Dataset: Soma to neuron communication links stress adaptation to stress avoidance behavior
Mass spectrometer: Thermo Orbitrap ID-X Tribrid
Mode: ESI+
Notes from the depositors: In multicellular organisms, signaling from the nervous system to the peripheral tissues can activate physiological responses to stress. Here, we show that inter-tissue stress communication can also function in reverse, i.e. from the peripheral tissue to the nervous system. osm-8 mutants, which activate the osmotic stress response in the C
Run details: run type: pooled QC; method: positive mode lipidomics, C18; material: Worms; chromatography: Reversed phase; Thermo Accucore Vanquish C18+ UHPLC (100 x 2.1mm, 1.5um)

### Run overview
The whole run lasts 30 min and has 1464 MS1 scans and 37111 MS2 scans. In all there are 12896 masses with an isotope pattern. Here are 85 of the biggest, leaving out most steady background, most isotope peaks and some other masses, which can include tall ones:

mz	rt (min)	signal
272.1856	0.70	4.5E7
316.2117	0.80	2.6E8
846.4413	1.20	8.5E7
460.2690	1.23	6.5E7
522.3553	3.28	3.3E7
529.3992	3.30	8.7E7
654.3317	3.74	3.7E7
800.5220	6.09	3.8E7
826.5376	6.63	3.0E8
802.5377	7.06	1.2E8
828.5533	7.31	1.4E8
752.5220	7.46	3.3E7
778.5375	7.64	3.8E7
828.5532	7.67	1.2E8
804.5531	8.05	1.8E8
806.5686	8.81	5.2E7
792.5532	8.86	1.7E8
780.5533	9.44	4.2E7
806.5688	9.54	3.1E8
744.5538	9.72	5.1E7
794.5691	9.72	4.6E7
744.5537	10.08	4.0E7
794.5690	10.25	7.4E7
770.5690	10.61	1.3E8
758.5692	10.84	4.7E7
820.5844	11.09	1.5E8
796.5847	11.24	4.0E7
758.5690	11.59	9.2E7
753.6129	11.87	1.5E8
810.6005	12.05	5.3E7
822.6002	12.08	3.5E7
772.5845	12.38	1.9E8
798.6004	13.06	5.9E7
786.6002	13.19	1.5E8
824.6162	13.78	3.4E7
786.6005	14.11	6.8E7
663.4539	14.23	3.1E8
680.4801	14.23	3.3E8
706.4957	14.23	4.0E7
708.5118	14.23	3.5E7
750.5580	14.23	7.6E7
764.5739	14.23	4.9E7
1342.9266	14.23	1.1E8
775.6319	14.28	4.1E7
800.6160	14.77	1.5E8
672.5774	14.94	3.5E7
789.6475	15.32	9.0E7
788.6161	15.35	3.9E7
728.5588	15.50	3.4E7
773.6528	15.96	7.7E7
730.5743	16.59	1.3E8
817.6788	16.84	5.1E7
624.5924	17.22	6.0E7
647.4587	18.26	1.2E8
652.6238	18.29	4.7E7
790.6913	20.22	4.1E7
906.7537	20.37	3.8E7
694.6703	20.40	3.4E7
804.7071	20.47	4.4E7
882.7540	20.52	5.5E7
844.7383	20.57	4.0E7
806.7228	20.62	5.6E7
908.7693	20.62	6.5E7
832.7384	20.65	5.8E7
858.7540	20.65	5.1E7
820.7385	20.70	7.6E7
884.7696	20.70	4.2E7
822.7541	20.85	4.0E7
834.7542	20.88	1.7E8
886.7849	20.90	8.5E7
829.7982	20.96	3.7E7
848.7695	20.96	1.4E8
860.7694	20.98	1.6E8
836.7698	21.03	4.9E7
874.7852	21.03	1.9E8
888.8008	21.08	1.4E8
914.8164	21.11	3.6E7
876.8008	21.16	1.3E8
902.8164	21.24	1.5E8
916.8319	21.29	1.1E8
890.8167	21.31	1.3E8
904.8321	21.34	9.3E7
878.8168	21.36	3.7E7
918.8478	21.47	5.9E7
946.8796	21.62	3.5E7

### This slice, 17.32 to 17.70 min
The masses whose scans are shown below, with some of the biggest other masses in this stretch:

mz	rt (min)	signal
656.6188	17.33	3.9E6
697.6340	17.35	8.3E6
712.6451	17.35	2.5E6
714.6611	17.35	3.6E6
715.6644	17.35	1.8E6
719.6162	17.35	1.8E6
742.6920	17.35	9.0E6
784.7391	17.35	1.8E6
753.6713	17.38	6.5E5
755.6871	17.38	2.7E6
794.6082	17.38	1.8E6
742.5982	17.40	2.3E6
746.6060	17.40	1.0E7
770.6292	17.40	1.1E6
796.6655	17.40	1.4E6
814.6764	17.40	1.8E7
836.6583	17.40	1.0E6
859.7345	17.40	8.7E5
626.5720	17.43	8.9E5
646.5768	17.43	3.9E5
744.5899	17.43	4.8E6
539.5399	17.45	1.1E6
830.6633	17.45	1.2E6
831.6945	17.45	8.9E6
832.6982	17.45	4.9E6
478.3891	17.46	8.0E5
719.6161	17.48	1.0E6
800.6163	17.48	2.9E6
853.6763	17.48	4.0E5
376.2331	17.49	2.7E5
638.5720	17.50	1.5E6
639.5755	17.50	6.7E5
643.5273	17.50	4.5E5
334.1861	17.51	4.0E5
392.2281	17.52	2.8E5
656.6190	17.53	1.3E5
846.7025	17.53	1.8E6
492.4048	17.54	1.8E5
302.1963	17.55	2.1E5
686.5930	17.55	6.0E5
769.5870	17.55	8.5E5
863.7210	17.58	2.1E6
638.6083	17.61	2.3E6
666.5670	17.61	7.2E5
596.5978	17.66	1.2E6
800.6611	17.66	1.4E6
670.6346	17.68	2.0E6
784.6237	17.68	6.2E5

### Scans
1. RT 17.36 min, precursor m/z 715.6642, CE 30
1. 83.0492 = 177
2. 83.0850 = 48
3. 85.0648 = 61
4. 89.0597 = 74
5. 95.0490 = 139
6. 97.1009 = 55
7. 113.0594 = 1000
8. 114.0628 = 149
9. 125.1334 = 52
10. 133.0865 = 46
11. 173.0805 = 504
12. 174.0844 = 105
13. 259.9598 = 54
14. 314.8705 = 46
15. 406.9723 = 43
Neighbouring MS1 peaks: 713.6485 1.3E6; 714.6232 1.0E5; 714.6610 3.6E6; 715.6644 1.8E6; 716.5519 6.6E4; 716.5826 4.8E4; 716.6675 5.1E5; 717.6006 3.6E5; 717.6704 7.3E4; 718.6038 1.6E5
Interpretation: Small ions: 173.0805 C8H13O4+, 113.0594 C6H9O2+, 97.1009 C7H13+, 95.0490 C6H7O+, 89.0597 C4H9O2+, 85.0648 C5H9O+, 83.0492 C5H7O+. No confident formula. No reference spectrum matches.

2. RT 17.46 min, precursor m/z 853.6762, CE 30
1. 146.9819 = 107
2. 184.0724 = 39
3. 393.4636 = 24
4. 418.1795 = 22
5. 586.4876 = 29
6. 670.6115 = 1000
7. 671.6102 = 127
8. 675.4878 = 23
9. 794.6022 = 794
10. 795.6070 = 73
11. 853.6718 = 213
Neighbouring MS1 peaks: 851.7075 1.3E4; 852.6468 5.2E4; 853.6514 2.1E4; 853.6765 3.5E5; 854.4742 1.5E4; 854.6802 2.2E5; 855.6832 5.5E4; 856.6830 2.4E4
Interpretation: [M+Na]+ of SM 42:1;O3, C47H95N2O7P. Confidence 0.96.
Assigned peaks:
  146.9819 = C2H5NaO4P+
  794.6022 = C44H86NNaO7P+ loss of C3H9N
  853.6718 = C47H95N2NaO7P+ (precursor)

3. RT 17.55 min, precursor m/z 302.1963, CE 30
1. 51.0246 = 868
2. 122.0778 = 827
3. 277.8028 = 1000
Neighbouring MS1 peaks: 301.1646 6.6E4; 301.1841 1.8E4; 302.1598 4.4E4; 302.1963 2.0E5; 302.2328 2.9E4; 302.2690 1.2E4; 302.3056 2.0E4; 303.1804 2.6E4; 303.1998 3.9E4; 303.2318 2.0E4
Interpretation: Best ion formula, uncertain: C15H28NO5+. A better scan would help confirm this. Some main peaks are unassigned, so the spectrum may be mixed.

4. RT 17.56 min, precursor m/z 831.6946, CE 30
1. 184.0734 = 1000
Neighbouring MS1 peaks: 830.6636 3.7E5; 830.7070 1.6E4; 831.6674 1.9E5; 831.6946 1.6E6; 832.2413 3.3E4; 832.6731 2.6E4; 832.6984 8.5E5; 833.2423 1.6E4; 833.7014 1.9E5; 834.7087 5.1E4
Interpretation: Elutes with scan 2, and the two masses fit one molecule, C47H95N2O7P, as [M+Na]+ there and [M+H]+ here. That would make the ion C47H96N2O7P+.
Assigned peaks:
  184.0734 = C5H15NO4P+

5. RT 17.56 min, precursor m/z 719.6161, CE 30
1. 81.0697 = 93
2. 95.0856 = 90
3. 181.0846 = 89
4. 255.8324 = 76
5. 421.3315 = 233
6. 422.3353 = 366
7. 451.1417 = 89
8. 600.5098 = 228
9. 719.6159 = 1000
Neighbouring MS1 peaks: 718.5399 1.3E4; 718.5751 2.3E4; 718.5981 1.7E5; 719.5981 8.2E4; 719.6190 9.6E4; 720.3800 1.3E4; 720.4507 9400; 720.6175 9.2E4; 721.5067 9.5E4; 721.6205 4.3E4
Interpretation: Small ions: 95.0856 C7H11+, 81.0697 C6H9+. No confident formula. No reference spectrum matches.

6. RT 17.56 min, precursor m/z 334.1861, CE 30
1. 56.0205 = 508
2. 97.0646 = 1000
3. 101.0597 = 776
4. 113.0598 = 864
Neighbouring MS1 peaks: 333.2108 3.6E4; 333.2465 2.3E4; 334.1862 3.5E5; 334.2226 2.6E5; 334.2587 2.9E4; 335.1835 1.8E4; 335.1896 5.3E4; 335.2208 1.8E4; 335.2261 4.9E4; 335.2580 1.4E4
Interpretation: Best ion formula, uncertain: C15H28NO7+. A better scan would help confirm this. Confidence 0.89.
Assigned peaks:
  97.0646 = C6H9O+
  101.0597 = C5H9O2+
  113.0598 = C6H9O2+

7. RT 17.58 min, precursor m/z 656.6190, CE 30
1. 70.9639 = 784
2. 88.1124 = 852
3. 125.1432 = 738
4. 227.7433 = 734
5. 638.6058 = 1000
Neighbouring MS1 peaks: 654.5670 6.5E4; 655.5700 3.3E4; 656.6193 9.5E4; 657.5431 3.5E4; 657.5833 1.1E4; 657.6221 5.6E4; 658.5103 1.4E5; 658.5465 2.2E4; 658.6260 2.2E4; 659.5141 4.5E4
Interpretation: Best ion formula, uncertain: C40H82NO5+. Some main peaks are unassigned, so the spectrum may be mixed.

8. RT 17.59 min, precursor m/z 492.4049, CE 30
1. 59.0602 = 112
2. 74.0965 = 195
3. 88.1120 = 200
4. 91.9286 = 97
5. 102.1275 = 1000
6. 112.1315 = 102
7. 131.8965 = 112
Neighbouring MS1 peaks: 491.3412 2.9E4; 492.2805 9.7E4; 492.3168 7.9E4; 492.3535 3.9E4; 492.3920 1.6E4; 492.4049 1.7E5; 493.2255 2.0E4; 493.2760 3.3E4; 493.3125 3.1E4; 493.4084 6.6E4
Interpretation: Best ion formula, uncertain: C30H54NO4+. Confidence 0.80. The spectrum may be mixed.

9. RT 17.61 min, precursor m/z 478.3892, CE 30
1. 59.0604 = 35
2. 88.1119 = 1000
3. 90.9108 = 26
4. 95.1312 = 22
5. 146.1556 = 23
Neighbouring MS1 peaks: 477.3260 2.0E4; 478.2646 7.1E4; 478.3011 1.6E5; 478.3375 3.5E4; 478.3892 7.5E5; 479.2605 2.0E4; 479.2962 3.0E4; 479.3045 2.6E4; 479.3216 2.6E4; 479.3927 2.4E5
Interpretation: Best ion formula, uncertain: C29H52NO4+. Confidence 0.86.
Assigned peaks:
  88.1119 = C5H14N+

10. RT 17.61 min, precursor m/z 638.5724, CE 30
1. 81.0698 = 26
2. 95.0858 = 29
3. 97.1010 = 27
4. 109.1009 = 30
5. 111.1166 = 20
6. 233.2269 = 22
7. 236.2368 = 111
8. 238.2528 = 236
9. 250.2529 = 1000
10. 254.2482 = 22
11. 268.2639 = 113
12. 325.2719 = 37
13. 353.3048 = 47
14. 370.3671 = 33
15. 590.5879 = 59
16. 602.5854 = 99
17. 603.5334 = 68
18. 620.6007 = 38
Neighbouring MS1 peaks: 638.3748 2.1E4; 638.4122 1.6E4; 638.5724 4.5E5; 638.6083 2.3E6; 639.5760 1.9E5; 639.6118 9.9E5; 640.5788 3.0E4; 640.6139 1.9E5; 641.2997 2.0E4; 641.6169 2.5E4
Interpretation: Best ion formula, uncertain: C39H76NO5+. Confidence 0.84. The spectrum may be mixed.
Assigned peaks:
  236.2368 = C16H30N+
  238.2528 = C16H32N+
  250.2529 = C17H32N+
  268.2639 = C17H34NO+
  353.3048 = C22H41O3+
  603.5334 = C39H71O4+ loss of H2O + NH3

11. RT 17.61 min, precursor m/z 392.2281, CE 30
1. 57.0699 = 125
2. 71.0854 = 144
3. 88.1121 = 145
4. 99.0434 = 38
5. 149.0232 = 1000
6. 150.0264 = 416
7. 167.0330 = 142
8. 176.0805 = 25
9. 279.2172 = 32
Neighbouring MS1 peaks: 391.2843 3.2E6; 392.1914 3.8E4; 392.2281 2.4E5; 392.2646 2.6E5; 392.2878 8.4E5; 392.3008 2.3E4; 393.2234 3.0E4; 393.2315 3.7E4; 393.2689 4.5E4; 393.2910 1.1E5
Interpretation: Best ion formula, uncertain: C18H34NO8+. The call may need more than this one scan. Confidence 0.73. The spectrum may be mixed.
Assigned peaks:
  57.0699 = C4H9+
  71.0854 = C5H11+
  149.0232 = C8H5O3+
  167.0330 = C8H7O4+

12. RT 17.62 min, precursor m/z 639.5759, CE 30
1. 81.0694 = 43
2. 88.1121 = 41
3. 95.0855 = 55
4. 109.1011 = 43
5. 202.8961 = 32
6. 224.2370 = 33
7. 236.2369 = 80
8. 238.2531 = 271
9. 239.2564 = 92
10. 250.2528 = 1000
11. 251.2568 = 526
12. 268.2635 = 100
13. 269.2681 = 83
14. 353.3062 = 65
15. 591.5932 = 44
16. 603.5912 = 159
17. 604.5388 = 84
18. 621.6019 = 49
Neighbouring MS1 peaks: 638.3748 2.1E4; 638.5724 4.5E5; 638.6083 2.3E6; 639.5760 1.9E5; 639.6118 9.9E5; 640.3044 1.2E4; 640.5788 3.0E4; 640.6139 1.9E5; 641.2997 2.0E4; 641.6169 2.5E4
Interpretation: Best ion formula, uncertain: C39H76NO5+. What was isolated is the M+1 isotope of that ion. Confidence 0.82. The spectrum may be mixed.

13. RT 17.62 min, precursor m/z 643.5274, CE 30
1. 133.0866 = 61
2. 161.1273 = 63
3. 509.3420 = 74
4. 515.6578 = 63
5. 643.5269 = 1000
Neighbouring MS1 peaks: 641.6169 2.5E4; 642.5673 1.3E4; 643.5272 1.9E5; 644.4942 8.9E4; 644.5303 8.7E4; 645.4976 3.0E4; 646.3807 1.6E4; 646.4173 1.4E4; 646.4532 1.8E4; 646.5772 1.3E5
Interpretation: Best ion formula, uncertain: C39H72NaO5+. Another ion of the same compound would help confirm this.

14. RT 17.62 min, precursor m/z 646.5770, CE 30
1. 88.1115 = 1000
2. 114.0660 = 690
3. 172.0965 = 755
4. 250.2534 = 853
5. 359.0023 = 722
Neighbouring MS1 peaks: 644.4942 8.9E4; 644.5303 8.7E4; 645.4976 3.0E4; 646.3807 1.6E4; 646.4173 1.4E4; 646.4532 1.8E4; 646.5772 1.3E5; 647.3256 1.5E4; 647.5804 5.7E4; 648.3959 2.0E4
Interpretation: Best ion formula, uncertain: C41H76NO4+. A better scan would help confirm this. Confidence 0.70.
Assigned peaks:
  172.0965 = C8H14NO3+
  250.2534 = C17H32N+

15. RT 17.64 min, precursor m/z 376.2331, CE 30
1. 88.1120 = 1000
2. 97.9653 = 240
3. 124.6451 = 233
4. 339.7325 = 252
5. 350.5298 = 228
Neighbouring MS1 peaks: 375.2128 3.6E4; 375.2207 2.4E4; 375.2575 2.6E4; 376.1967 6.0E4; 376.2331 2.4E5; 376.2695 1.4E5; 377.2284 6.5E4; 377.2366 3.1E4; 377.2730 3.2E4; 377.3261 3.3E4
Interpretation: Best ion formula, uncertain: C18H34NO7+. A better scan would help confirm this. Confidence 0.83.
Assigned peaks:
  88.1120 = C5H14N+

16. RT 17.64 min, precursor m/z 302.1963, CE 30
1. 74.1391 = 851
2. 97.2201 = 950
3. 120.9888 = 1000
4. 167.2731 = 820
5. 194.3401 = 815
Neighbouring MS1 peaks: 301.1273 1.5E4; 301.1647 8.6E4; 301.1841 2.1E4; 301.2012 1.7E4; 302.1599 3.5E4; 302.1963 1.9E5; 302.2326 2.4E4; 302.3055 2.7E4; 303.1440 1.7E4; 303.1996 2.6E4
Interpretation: Best ion formula, uncertain: C15H28NO5+. A better scan would help confirm this. Some main peaks are unassigned, so the spectrum may be mixed.

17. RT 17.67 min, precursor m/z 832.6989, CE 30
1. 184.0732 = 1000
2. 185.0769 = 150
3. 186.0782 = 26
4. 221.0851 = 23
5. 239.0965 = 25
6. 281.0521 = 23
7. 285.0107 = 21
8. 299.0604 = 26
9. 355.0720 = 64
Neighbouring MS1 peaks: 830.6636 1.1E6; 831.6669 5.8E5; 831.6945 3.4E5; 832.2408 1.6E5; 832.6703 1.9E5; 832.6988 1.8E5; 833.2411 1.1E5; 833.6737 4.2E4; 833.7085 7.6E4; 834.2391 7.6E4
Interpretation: Reads as siloxane background ion. A better scan would help confirm this. Confidence 0.93. The spectrum may be mixed.

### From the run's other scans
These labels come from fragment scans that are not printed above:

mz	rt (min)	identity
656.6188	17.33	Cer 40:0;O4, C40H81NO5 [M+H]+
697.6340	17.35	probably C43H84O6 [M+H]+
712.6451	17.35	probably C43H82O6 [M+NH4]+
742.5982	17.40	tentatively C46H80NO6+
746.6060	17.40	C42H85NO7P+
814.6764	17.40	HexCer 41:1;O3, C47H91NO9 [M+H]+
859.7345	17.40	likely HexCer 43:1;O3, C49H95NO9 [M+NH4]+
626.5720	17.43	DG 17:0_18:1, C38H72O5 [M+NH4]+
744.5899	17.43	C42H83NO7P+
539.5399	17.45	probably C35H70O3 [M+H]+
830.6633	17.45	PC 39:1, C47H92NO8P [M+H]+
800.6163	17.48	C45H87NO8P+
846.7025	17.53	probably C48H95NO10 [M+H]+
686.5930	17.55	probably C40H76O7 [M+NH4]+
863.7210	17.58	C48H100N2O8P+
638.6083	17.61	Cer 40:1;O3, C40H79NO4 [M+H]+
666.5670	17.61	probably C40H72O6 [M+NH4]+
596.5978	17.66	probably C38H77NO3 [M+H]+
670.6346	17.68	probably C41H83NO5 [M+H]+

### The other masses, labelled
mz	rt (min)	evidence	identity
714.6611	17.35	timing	probably [M+NH4]+ of the molecule that gives 697.6340 (C43H84O6)
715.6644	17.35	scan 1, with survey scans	probably an isotope peak of 714.6611
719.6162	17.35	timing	probably [M+Na]+ of the molecule that gives 697.6340 (C43H84O6)
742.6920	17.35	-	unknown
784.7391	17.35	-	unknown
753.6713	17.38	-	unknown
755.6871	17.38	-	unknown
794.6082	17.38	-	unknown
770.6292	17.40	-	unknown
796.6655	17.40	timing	probably [M+H-H2O]+ of the molecule that gives 814.6764 (HexCer 41:1;O3)
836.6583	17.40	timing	probably [M+Na]+ of the molecule that gives 814.6764 (HexCer 41:1;O3)
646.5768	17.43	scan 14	tentatively C41H76NO4+
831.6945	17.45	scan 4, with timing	probably [M+H]+ of the molecule that gives 853.6763 (SM 42:1;O3)
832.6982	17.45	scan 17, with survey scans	probably an isotope peak of 831.6945
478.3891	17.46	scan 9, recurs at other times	tentatively C29H52NO4+ (perhaps background, or a peak's tail)
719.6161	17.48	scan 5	unknown
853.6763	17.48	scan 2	SM 42:1;O3, C47H95N2O7P [M+Na]+
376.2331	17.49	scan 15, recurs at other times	tentatively C18H34NO7+ (perhaps background, or a peak's tail)
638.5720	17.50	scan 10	tentatively C39H76NO5+ (the spectrum may be mixed)
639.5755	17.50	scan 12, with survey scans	probably an isotope peak of 638.5720
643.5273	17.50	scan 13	tentatively C39H72NaO5+
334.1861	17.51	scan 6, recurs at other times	tentatively C15H28NO7+ (perhaps background, or a peak's tail)
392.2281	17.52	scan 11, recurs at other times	tentatively C18H34NO8+ (the spectrum may be mixed) (perhaps background, or a peak's tail)
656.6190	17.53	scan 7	tentatively C40H82NO5+ (the spectrum may be mixed)
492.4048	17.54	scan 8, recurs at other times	tentatively C30H54NO4+ (the spectrum may be mixed) (perhaps background, or a peak's tail)
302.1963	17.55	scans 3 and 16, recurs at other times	tentatively C15H28NO5+ (the spectrum may be mixed) (perhaps background, or a peak's tail)
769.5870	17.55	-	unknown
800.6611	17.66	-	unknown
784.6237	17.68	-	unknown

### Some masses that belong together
- At 17.35 min, 3 masses probably come from one molecule, C43H84O6: 697.6340 [M+H]+, 719.6162 [M+Na]+ and 714.6611 [M+NH4]+.
- At 17.40 min, 3 masses probably come from one molecule, HexCer 41:1;O3 (C47H91NO9): 814.6764 [M+H]+, 836.6583 [M+Na]+ and 796.6655 [M+H-H2O]+.
- At 17.48 min, 2 masses probably come from one molecule, SM 42:1;O3 (C47H95N2O7P): 853.6763 [M+Na]+ and 831.6945 [M+H]+.